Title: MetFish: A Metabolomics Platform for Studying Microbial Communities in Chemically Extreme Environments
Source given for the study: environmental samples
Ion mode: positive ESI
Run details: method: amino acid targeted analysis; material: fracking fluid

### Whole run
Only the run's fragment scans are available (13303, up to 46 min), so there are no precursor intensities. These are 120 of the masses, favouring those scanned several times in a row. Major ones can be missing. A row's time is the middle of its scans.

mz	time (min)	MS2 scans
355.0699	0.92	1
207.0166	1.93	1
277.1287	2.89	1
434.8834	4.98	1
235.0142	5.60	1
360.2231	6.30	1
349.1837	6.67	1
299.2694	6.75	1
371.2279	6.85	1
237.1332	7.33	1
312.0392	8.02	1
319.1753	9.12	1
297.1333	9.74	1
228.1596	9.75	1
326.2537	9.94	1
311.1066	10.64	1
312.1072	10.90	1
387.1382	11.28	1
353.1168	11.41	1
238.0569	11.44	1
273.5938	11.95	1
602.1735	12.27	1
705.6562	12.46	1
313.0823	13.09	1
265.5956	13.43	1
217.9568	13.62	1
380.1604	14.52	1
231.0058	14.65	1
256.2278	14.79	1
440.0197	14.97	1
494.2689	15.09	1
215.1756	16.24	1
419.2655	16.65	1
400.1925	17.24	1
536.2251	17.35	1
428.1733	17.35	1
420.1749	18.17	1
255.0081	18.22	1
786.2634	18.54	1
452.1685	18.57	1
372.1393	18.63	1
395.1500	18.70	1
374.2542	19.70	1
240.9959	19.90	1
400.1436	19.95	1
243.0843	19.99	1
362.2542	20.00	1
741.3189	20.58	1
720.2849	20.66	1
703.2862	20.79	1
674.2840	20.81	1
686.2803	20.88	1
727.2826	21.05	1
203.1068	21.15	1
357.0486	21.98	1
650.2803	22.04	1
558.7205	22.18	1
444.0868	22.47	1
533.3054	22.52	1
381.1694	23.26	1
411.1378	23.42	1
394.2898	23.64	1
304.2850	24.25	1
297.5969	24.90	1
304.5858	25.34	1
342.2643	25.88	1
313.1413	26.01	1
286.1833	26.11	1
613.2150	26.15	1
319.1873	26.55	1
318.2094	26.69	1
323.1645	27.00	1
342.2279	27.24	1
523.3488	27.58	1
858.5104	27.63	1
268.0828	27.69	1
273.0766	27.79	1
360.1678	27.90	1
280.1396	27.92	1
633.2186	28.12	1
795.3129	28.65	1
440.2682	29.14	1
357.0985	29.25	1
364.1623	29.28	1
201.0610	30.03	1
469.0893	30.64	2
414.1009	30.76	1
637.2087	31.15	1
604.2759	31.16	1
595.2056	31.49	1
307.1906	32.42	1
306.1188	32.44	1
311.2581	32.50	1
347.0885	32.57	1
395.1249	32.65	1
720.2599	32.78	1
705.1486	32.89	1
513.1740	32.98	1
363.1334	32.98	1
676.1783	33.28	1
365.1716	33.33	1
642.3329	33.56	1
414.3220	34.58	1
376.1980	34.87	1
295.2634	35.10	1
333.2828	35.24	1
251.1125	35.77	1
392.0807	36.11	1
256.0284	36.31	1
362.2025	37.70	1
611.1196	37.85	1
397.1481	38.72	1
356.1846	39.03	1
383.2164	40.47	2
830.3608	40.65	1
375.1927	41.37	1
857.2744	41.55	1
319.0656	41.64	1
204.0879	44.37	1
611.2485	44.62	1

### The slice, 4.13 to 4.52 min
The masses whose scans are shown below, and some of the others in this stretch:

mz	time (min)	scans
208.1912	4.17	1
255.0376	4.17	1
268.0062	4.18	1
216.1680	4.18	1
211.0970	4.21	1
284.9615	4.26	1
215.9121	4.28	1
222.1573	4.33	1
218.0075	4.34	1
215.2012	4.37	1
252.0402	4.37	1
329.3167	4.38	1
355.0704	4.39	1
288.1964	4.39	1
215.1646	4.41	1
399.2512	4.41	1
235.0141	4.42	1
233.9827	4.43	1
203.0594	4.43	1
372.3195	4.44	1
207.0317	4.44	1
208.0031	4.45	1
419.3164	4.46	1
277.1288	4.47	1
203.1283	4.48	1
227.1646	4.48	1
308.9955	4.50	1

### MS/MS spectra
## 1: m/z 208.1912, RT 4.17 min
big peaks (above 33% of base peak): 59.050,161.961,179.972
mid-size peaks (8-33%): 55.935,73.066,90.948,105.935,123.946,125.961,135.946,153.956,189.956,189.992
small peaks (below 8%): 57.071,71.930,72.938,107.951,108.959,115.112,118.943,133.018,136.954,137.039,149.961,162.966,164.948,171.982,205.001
Likely formula C10H22O3 ([M+NH4]+, ion C10H26NO3+). Much of the strong signal is not assigned to this ion.

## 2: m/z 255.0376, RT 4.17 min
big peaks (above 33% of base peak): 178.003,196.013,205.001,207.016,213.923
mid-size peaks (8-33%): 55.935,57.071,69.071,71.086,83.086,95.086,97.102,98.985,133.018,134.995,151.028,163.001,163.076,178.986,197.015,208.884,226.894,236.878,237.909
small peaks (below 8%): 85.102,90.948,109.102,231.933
Likely metal adduct ion.

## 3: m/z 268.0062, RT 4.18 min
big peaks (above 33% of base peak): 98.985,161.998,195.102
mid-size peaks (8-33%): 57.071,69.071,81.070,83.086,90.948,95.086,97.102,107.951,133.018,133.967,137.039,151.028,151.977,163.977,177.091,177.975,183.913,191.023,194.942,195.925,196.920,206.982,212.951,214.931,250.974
Probably not a sample metabolite as such: iron adduct ion, FeC5H14N3O4S+.

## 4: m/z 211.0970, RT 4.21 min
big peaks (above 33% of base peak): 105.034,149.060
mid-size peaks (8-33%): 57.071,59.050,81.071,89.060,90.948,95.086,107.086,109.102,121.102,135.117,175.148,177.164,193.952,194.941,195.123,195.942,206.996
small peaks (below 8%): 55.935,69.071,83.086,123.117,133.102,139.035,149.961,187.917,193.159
Ion formula C11H15O4+; adduct and structure open.
Peaks:
- 149.060 = C9H9O2+
- 133.102 = C10H13+
- 123.117 = C9H15+
- 121.102 = C9H13+
- 109.102 = C8H13+
- 107.086 = C8H11+
- 105.034 = C7H5O+
- 95.086 = C7H11+
- 89.060 = C4H9O2+
- 83.086 = C6H11+
- 81.071 = C6H9+
- 69.071 = C5H9+
- 59.050 = C3H7O+
- 57.071 = C4H9+
Structure candidates for C11H14O4 [M+H]+, most likely first:
- 0.38 2-(2-Hydroxyethoxy)ethyl benzoate, O=C(OCCOCCO)c1ccccc1
- 0.05 2-(methoxymethoxy)ethyl benzoate, COCOCCOC(=O)c1ccccc1
- 0.57 not listed

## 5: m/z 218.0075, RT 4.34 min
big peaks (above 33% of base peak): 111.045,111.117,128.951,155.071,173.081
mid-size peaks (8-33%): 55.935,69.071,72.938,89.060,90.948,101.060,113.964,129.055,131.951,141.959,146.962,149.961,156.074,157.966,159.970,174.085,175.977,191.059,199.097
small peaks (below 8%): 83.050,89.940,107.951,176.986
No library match. No formula scored well.

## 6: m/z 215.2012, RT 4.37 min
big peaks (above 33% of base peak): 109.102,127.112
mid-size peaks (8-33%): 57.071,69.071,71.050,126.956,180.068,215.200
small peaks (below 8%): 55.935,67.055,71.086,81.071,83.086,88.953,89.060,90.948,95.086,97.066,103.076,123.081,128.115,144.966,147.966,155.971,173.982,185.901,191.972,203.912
Likely formula C13H26O2 ([M+H]+, ion C13H27O2+).
Peaks:
- 215.200 = C13H27O2+ precursor
- 127.112 = C8H15O+
- 109.102 = C8H13+
- 103.076 = C5H11O2+
- 95.086 = C7H11+
- 83.086 = C6H11+
- 81.071 = C6H9+
- 71.086 = C5H11+
- 71.050 = C4H7O+
- 69.071 = C5H9+
- 67.055 = C5H7+
- 57.071 = C4H9+

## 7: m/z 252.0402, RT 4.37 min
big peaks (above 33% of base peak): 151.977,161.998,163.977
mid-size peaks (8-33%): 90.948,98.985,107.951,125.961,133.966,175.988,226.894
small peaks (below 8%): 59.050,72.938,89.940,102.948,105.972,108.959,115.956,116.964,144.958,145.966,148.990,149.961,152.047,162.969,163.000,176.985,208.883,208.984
Likely inorganic or metal-containing ion.

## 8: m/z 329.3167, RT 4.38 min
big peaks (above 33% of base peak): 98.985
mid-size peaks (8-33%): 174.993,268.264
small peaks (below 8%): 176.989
Likely formula C19H40N2O2 ([M+H]+, ion C19H41N2O2+). Much of the strong signal is not assigned to this ion.

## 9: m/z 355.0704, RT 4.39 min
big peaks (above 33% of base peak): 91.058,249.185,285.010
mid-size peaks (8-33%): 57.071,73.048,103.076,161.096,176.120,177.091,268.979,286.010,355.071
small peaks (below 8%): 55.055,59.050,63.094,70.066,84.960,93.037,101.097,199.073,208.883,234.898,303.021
Likely siloxane background ion.

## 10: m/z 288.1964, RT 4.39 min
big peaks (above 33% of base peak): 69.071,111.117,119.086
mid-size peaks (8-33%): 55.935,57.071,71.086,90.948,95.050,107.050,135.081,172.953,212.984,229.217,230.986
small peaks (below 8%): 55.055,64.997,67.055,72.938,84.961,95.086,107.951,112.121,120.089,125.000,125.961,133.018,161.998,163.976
Likely formula C18H22O2 ([M+NH4]+, ion C18H26NO2+).
Peaks:
- 135.081 = C9H11O+
- 119.086 = C9H11+
- 111.117 = C8H15+
- 107.050 = C7H7O+
- 95.086 = C7H11+
- 95.050 = C6H7O+
- 71.086 = C5H11+
- 69.071 = C5H9+
- 57.071 = C4H9+

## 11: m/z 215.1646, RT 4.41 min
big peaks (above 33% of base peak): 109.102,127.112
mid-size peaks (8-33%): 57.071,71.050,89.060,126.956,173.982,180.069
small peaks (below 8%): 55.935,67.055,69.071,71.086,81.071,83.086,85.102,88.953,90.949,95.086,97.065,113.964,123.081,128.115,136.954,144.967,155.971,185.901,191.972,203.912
Likely formula C12H22O3 ([M+H]+, ion C12H23O3+).
Peaks:
- 127.112 = C8H15O+
- 109.102 = C8H13+
- 95.086 = C7H11+
- 83.086 = C6H11+
- 81.071 = C6H9+
- 71.086 = C5H11+
- 71.050 = C4H7O+
- 69.071 = C5H9+
- 67.055 = C5H7+
- 57.071 = C4H9+

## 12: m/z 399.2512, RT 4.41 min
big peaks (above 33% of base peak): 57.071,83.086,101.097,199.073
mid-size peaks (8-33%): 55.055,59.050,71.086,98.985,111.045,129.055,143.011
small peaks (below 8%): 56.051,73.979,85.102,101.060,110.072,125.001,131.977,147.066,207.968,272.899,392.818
C18H39O7P, seen as [M+H]+. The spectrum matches Tri(butoxyethyl)phosphate, CCCCOCCOP(=O)(OCCOCCCC)OCCOCCCC (MSI level 2). Compound class: Organic acids and derivatives > Organic phosphoric acids and derivatives.
Peaks:
- 199.073 = C6H16O5P+
- 143.011 = C2H8O5P+
- 125.001 = C2H6O4P+
- 101.097 = C6H13O+ from *CCOCCCC
- 98.985 = H4O4P+
- 83.086 = C6H11+
- 59.050 = C3H7O+
- 57.071 = C4H9+ from *CCCC
- 55.055 = C4H7+

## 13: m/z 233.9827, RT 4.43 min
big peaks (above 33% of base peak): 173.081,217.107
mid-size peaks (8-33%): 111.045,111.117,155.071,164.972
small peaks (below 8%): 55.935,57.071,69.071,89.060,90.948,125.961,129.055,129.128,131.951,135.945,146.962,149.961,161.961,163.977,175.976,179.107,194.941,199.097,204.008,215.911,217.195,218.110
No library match. No formula scored well.

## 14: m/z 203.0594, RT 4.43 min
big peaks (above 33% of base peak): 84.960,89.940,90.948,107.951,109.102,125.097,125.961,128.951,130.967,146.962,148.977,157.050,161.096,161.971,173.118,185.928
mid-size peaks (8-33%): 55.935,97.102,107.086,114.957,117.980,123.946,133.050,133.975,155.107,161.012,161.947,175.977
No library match. No formula scored well. Precursor loses C3H6 to 161.012.

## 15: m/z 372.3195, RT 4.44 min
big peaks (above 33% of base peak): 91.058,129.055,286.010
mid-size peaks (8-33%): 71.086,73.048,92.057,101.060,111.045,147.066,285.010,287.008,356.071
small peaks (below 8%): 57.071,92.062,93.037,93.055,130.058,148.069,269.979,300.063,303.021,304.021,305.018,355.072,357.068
Ion formula C22H43O4+; adduct and structure open. The selected precursor is its M+1 isotope peak.

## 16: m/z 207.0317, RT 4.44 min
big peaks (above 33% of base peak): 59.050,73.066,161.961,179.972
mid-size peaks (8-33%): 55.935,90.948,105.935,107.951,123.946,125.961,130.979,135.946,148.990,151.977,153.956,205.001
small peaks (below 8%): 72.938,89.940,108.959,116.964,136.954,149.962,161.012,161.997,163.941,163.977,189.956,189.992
Likely inorganic or metal-containing ion.

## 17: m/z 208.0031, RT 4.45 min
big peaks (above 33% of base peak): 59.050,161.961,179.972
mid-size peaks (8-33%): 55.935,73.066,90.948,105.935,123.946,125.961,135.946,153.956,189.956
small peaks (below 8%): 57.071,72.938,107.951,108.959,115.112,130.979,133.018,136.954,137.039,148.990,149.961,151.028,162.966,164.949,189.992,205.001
Likely inorganic or metal-containing ion.

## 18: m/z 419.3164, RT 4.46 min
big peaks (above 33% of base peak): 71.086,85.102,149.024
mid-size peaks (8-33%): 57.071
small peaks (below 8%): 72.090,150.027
Likely formula C26H42O4 ([M+H]+, ion C26H43O4+). Class: Benzene and substituted derivatives.
Peaks:
- 149.024 = C8H5O3+
- 85.102 = C6H13+
- 71.086 = C5H11+
- 57.071 = C4H9+

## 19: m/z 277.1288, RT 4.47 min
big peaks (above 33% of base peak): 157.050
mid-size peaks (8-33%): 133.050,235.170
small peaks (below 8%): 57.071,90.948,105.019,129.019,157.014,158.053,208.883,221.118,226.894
Likely Triethyl citrate, CCOC(=O)CC(O)(CC(=O)OCC)C(=O)OCC or a close isomer (C12H20O7, [M+H]+). Class: Carboxylic acids and derivatives.
Peaks:
- 157.050 = C7H9O4+
- 133.050 = C5H9O4+
- 129.019 = C5H5O4+
Structure candidates for C12H20O7 [M+H]+, most likely first:
- 0.46 Triethyl citrate, CCOC(=O)CC(O)(CC(=O)OCC)C(=O)OCC
- 0.54 not listed

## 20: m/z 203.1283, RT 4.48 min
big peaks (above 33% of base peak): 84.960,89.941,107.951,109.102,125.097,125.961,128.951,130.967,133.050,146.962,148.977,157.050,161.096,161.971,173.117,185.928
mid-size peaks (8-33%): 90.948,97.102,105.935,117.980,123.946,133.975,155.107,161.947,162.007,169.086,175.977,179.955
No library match. No formula scored well. Precursor loses CH2O to 173.117. Small ions: 125.097 C8H13O+, 109.102 C8H13+, 97.102 C7H13+.

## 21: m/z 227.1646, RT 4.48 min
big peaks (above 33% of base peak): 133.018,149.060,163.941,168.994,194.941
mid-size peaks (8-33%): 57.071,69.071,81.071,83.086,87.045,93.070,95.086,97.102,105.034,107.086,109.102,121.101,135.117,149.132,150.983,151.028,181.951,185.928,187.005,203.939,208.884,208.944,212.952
Likely formula C13H22O3 ([M+H]+, ion C13H23O3+). Much of the strong signal is not assigned to this ion.

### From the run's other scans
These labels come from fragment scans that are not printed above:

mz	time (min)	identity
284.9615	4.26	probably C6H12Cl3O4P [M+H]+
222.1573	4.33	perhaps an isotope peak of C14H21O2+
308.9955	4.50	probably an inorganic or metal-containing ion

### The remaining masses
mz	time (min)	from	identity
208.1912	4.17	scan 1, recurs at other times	probably C10H22O3 [M+NH4]+ (the spectrum may be mixed) (perhaps background, or a peak's tail)
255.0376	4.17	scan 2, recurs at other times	probably a metal adduct ion (perhaps background, or a peak's tail)
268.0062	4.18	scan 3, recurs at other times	probably an iron adduct ion (perhaps background, or a peak's tail)
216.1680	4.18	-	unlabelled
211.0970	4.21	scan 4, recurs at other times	C11H15O4+ (perhaps background, or a peak's tail)
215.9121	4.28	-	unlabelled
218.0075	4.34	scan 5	unlabelled
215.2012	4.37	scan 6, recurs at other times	probably C13H26O2 [M+H]+ (perhaps background, or a peak's tail)
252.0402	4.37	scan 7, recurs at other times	probably an inorganic or metal-containing ion (perhaps background, or a peak's tail)
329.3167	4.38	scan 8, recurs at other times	probably C19H40N2O2 [M+H]+ (the spectrum may be mixed) (perhaps background, or a peak's tail)
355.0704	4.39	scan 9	probably a siloxane background ion
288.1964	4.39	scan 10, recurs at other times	probably C18H22O2 [M+NH4]+ (perhaps background, or a peak's tail)
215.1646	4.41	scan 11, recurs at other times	probably C12H22O3 [M+H]+ (perhaps background, or a peak's tail)
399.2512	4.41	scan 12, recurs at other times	putatively Tri(butoxyethyl)phosphate, C18H39O7P [M+H]+, usually a lab contaminant (perhaps background, or a peak's tail)
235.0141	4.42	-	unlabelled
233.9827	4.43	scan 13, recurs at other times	unlabelled (perhaps background, or a peak's tail)
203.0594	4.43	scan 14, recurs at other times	unlabelled (perhaps background, or a peak's tail)
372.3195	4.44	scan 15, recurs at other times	perhaps an isotope peak of C22H43O4+ (perhaps background, or a peak's tail)
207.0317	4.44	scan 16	probably an inorganic or metal-containing ion
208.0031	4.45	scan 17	probably an inorganic or metal-containing ion
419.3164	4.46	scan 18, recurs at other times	probably C26H42O4 [M+H]+ (perhaps background, or a peak's tail)
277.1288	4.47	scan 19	likely Triethyl citrate or an isomer, C12H20O7 [M+H]+, usually a lab contaminant
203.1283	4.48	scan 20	unlabelled
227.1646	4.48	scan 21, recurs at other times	probably C13H22O3 [M+H]+ (the spectrum may be mixed) (perhaps background, or a peak's tail)